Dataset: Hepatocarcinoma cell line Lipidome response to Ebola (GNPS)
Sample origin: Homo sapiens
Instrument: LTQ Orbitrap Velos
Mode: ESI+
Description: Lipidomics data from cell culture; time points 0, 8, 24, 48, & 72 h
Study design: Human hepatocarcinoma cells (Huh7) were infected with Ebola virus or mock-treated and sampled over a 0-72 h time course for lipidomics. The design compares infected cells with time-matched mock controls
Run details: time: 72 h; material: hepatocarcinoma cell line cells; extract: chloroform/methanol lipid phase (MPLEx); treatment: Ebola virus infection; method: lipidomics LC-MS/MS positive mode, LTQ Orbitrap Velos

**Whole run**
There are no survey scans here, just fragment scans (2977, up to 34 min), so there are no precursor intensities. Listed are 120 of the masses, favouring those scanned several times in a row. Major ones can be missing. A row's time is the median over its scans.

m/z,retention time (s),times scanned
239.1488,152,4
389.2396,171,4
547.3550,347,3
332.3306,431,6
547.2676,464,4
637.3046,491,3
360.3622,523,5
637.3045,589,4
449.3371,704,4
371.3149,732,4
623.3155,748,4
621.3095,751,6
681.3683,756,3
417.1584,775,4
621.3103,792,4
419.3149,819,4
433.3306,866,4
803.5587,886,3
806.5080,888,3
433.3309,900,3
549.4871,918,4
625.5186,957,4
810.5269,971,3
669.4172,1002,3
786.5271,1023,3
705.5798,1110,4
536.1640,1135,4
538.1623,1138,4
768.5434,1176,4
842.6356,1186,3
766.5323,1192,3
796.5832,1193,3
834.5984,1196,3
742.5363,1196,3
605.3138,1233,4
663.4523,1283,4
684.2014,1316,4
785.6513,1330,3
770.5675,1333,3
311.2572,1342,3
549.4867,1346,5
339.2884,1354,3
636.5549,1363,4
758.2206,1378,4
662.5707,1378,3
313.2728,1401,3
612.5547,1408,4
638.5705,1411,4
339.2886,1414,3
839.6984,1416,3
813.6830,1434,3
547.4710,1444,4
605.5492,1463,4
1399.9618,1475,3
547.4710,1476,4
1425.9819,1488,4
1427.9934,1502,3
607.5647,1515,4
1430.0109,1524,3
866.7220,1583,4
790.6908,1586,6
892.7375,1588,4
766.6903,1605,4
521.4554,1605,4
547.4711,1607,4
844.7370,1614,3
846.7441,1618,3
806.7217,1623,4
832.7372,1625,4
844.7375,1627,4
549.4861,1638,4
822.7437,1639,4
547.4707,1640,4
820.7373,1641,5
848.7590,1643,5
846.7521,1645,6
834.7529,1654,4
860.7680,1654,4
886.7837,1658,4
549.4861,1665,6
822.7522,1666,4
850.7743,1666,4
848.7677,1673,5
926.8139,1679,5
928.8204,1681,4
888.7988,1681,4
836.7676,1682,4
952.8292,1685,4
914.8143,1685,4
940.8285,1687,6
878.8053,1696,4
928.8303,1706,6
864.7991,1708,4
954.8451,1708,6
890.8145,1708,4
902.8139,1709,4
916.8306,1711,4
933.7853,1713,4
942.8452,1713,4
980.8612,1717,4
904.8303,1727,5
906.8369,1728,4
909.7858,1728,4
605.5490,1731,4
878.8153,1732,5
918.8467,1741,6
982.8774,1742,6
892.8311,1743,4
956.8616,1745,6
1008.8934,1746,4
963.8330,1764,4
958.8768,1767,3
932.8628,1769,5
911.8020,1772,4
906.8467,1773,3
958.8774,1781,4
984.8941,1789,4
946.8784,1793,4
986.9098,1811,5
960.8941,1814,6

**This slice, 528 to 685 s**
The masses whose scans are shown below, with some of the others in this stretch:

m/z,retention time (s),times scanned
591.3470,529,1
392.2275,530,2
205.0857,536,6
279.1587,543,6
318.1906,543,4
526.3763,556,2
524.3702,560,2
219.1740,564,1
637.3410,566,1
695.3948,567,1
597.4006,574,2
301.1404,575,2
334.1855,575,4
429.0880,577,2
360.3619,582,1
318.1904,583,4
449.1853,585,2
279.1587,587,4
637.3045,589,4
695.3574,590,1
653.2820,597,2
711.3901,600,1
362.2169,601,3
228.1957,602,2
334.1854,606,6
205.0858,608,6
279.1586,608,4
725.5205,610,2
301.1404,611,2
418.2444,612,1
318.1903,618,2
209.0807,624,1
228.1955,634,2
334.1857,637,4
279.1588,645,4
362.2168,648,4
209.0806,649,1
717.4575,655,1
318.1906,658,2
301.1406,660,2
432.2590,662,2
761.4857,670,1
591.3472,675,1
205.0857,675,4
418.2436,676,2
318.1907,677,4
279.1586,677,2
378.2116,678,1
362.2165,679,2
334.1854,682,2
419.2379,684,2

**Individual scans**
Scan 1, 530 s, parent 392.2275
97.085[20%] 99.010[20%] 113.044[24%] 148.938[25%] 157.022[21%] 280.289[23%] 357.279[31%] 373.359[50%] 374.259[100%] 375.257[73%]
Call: Ion formula probably C18H34NO8+. A better scan would help confirm this. Much of the strong signal is not assigned to this ion.

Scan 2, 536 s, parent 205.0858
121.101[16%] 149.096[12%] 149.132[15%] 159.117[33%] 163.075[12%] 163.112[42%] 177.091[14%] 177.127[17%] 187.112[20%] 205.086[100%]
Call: Ion formula probably C12H13O3+. A better scan would help confirm this.

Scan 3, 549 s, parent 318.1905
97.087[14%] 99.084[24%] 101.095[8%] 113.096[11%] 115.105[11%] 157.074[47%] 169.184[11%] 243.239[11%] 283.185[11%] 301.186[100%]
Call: Ion formula C15H28NO6+; adduct and structure open. A better scan would help confirm this.

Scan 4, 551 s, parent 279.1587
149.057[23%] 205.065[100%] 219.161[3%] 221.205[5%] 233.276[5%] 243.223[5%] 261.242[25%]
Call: Ion formula C16H23O4+; adduct and structure open. A better scan would help confirm this. Much of the strong signal is not assigned to this ion.

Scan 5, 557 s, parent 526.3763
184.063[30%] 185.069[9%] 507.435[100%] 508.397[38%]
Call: Ion formula C26H55NO7P+; adduct and structure open. The selected precursor is its M+2 isotope peak.

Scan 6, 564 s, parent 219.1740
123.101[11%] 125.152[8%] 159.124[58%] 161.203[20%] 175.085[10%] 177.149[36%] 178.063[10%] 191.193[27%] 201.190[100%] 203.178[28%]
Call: Ion formula probably C15H23O+. A better scan would help confirm this. Much of the strong signal is not assigned to this ion.

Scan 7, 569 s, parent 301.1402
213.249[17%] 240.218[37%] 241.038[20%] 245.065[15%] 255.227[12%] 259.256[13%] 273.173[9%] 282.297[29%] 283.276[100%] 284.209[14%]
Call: Ion formula probably C16H22NaO4+. Much of the strong signal is not assigned to this ion.

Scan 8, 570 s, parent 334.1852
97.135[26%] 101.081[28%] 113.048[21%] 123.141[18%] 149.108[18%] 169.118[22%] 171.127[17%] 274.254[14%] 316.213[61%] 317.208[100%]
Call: Fragments with one fitting formula: 149.108 C9H13N2+. Formula: undetermined. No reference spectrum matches.

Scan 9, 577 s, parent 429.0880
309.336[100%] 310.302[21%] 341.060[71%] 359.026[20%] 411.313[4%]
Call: Reads as siloxane background ion. A better scan would help confirm this. Estimated probability 0.93.

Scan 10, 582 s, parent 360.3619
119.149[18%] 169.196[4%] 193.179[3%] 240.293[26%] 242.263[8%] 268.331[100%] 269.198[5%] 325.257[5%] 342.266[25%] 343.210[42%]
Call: Ion formula probably C25H46N+. A better scan would help confirm this.

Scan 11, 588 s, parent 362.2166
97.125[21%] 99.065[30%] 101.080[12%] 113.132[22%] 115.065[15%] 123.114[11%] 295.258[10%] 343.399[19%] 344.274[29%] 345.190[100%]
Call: Ion formula C17H32NO7+; adduct and structure open. A better scan would help confirm this.

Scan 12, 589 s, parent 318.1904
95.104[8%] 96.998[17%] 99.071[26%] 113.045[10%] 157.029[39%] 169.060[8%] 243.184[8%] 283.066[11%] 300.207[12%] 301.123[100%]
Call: Ion formula C15H28NO6+; adduct and structure open. A better scan would help confirm this. Much of the strong signal is not assigned to this ion.

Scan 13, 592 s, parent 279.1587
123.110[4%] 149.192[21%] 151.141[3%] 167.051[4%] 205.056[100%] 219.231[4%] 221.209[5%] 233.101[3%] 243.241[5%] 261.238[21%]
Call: Ion formula C16H23O4+; adduct and structure open. A better scan would help confirm this. Much of the strong signal is not assigned to this ion.

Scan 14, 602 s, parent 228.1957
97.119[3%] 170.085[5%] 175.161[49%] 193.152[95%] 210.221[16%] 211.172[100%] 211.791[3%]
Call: Ion formula C13H26NO2+; adduct and structure open. A better scan would help confirm this. Much of the strong signal is not assigned to this ion.

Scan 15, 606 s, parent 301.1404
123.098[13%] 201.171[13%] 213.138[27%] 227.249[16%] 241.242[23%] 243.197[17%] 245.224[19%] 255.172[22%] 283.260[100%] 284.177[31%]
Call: Ion formula probably C16H22NaO4+. A better scan would help confirm this. Much of the strong signal is not assigned to this ion.

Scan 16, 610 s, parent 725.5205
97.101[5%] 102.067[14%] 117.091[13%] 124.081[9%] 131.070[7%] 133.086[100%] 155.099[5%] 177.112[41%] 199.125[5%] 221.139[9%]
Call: Fragments with one fitting formula: 133.086 C6H13O3+, 131.070 C6H11O3+, 117.091 C6H13O2+. Often a marker: 133.086 (polyethylene glycol unit); isomers are possible. Formula: undetermined. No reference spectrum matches.

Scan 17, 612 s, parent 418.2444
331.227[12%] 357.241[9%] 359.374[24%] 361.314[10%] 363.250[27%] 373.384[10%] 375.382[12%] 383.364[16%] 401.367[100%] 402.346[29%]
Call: Ion formula probably C20H36NO8+. A better scan would help confirm this. Much of the strong signal is not assigned to this ion.

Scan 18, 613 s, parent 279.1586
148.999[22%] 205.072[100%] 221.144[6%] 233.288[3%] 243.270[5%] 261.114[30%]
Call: Ion formula C16H23O4+; adduct and structure open. A better scan would help confirm this. Much of the strong signal is not assigned to this ion.

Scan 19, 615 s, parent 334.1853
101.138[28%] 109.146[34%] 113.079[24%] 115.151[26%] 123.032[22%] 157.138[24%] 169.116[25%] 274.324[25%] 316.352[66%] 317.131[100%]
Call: Ion formula C15H28NO7+; adduct and structure open. A better scan would help confirm this. Much of the strong signal is not assigned to this ion.

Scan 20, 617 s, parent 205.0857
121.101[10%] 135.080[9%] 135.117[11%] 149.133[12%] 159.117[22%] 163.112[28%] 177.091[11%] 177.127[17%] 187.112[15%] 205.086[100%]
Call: Ion formula probably C12H13O3+. A better scan would help confirm this.

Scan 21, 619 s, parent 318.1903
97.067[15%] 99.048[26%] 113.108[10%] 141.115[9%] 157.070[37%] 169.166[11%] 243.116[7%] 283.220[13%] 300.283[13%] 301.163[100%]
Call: Ion formula C15H28NO6+; adduct and structure open. A better scan would help confirm this. Much of the strong signal is not assigned to this ion.

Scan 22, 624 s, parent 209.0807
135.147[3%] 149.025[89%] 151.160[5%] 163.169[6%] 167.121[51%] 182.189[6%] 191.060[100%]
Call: Ion formula probably C11H13O4+. A better scan would help confirm this. Much of the strong signal is not assigned to this ion.

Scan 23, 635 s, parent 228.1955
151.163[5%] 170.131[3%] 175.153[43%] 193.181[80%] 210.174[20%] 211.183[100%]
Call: Ion formula C13H26NO2+; adduct and structure open. A better scan would help confirm this. Much of the strong signal is not assigned to this ion.

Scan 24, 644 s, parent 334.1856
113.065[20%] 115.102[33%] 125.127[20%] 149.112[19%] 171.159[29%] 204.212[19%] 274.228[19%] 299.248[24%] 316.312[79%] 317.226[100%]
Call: Ion formula C15H28NO7+; adduct and structure open. A better scan would help confirm this. Much of the strong signal is not assigned to this ion.

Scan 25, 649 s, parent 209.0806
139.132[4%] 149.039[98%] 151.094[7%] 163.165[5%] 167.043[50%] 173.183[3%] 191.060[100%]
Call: Ion formula probably C11H13O4+. A better scan would help confirm this. Much of the strong signal is not assigned to this ion.

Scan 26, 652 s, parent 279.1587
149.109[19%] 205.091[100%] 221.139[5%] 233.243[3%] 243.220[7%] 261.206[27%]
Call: Ion formula C16H23O4+; adduct and structure open. A better scan would help confirm this. Much of the strong signal is not assigned to this ion.

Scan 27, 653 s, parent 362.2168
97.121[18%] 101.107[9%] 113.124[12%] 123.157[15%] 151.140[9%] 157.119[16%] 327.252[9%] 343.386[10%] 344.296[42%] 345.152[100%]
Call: Ion formula C17H32NO7+; adduct and structure open. A better scan would help confirm this. Much of the strong signal is not assigned to this ion.

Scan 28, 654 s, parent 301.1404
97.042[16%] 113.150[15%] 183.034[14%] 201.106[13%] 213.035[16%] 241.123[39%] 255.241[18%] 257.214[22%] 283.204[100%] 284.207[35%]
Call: Ion formula C16H22NaO4+; adduct and structure open. Another ion of the same compound would help confirm this. Much of the strong signal is not assigned to this ion.

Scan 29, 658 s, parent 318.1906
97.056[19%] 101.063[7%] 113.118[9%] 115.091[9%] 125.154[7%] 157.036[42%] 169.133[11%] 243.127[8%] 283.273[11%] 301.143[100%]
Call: Ion formula C15H28NO6+; adduct and structure open. A better scan would help confirm this. Much of the strong signal is not assigned to this ion.

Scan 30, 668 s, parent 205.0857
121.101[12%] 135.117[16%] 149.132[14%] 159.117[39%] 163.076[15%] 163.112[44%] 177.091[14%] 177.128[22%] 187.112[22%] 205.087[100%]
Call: Ion formula probably C12H13O3+. A better scan would help confirm this.

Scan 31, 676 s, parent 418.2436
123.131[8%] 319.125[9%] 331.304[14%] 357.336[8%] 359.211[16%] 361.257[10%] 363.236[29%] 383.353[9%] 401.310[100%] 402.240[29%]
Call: Ion formula probably C20H36NO8+. A better scan would help confirm this. Much of the strong signal is not assigned to this ion.

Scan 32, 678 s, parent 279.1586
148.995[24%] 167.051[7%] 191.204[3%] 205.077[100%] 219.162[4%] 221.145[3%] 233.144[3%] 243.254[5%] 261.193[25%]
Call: Ion formula C16H23O4+; adduct and structure open. A better scan would help confirm this. Much of the strong signal is not assigned to this ion.

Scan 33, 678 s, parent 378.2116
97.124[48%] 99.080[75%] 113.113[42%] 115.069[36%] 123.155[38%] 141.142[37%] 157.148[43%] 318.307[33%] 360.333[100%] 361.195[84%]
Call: Fragments with one fitting formula: 99.080 C6H11O+. Formula: undetermined. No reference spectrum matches.

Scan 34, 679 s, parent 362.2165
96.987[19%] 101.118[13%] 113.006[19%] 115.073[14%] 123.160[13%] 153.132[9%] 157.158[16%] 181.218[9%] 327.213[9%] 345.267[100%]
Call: Ion formula C17H32NO7+; adduct and structure open. A better scan would help confirm this. Much of the strong signal is not assigned to this ion.

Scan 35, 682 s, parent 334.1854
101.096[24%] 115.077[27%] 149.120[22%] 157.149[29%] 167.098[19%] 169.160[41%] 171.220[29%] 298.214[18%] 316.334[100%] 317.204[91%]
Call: Ion formula probably C15H28NO7+. A better scan would help confirm this. Much of the strong signal is not assigned to this ion.

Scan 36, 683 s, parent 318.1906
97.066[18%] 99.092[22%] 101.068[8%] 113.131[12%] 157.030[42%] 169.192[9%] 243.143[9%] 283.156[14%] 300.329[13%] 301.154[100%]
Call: Ion formula C15H28NO6+; adduct and structure open. A better scan would help confirm this.

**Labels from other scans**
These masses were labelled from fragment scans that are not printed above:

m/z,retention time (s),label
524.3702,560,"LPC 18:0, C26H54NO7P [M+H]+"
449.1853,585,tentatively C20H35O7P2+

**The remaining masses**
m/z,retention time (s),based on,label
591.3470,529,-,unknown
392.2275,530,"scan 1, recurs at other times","tentatively C18H34NO8+ (the spectrum may be mixed) (perhaps background, or a peak's tail)"
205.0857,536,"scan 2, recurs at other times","tentatively C12H13O3+ (perhaps background, or a peak's tail)"
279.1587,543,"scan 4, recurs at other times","probably C16H23O4+ (the spectrum may be mixed) (perhaps background, or a peak's tail)"
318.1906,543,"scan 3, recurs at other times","probably C15H28NO6+ (perhaps background, or a peak's tail)"
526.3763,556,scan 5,perhaps an isotope peak of C26H55NO7P+
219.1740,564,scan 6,tentatively C15H23O+ (the spectrum may be mixed)
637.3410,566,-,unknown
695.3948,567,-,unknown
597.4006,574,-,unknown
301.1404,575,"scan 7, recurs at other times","tentatively C16H22NaO4+ (the spectrum may be mixed) (perhaps background, or a peak's tail)"
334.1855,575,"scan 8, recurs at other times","unknown (perhaps background, or a peak's tail)"
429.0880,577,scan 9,probably a siloxane background ion
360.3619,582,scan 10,tentatively C25H46N+
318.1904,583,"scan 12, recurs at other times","probably C15H28NO6+ (the spectrum may be mixed) (perhaps background, or a peak's tail)"
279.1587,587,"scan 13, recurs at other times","probably C16H23O4+ (the spectrum may be mixed) (perhaps background, or a peak's tail)"
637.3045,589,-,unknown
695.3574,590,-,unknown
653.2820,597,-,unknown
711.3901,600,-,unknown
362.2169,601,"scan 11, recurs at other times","probably C17H32NO7+ (perhaps background, or a peak's tail)"
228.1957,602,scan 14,probably C13H26NO2+ (the spectrum may be mixed)
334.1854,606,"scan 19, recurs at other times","probably C15H28NO7+ (the spectrum may be mixed) (perhaps background, or a peak's tail)"
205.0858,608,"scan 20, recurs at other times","tentatively C12H13O3+ (perhaps background, or a peak's tail)"
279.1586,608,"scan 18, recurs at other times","probably C16H23O4+ (the spectrum may be mixed) (perhaps background, or a peak's tail)"
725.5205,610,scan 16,unknown
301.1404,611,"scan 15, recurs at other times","tentatively C16H22NaO4+ (the spectrum may be mixed) (perhaps background, or a peak's tail)"
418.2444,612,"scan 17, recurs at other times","tentatively C20H36NO8+ (the spectrum may be mixed) (perhaps background, or a peak's tail)"
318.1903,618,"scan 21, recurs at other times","probably C15H28NO6+ (the spectrum may be mixed) (perhaps background, or a peak's tail)"
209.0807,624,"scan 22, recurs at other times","tentatively C11H13O4+ (the spectrum may be mixed) (perhaps background, or a peak's tail)"
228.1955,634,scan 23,probably C13H26NO2+ (the spectrum may be mixed)
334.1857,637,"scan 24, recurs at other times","probably C15H28NO7+ (the spectrum may be mixed) (perhaps background, or a peak's tail)"
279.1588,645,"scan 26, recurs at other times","probably C16H23O4+ (the spectrum may be mixed) (perhaps background, or a peak's tail)"
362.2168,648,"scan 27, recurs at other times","probably C17H32NO7+ (the spectrum may be mixed) (perhaps background, or a peak's tail)"
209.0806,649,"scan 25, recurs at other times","tentatively C11H13O4+ (the spectrum may be mixed) (perhaps background, or a peak's tail)"
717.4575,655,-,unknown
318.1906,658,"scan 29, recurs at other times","probably C15H28NO6+ (the spectrum may be mixed) (perhaps background, or a peak's tail)"
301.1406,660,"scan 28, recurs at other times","probably C16H22NaO4+ (the spectrum may be mixed) (perhaps background, or a peak's tail)"
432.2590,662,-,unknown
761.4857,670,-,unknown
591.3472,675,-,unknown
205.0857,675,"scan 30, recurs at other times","tentatively C12H13O3+ (perhaps background, or a peak's tail)"
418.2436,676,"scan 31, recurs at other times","tentatively C20H36NO8+ (the spectrum may be mixed) (perhaps background, or a peak's tail)"
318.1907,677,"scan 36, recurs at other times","probably C15H28NO6+ (perhaps background, or a peak's tail)"
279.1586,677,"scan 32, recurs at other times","probably C16H23O4+ (the spectrum may be mixed) (perhaps background, or a peak's tail)"
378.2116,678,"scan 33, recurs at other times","unknown (perhaps background, or a peak's tail)"
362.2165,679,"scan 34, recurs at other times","probably C17H32NO7+ (the spectrum may be mixed) (perhaps background, or a peak's tail)"
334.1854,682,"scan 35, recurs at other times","tentatively C15H28NO7+ (the spectrum may be mixed) (perhaps background, or a peak's tail)"
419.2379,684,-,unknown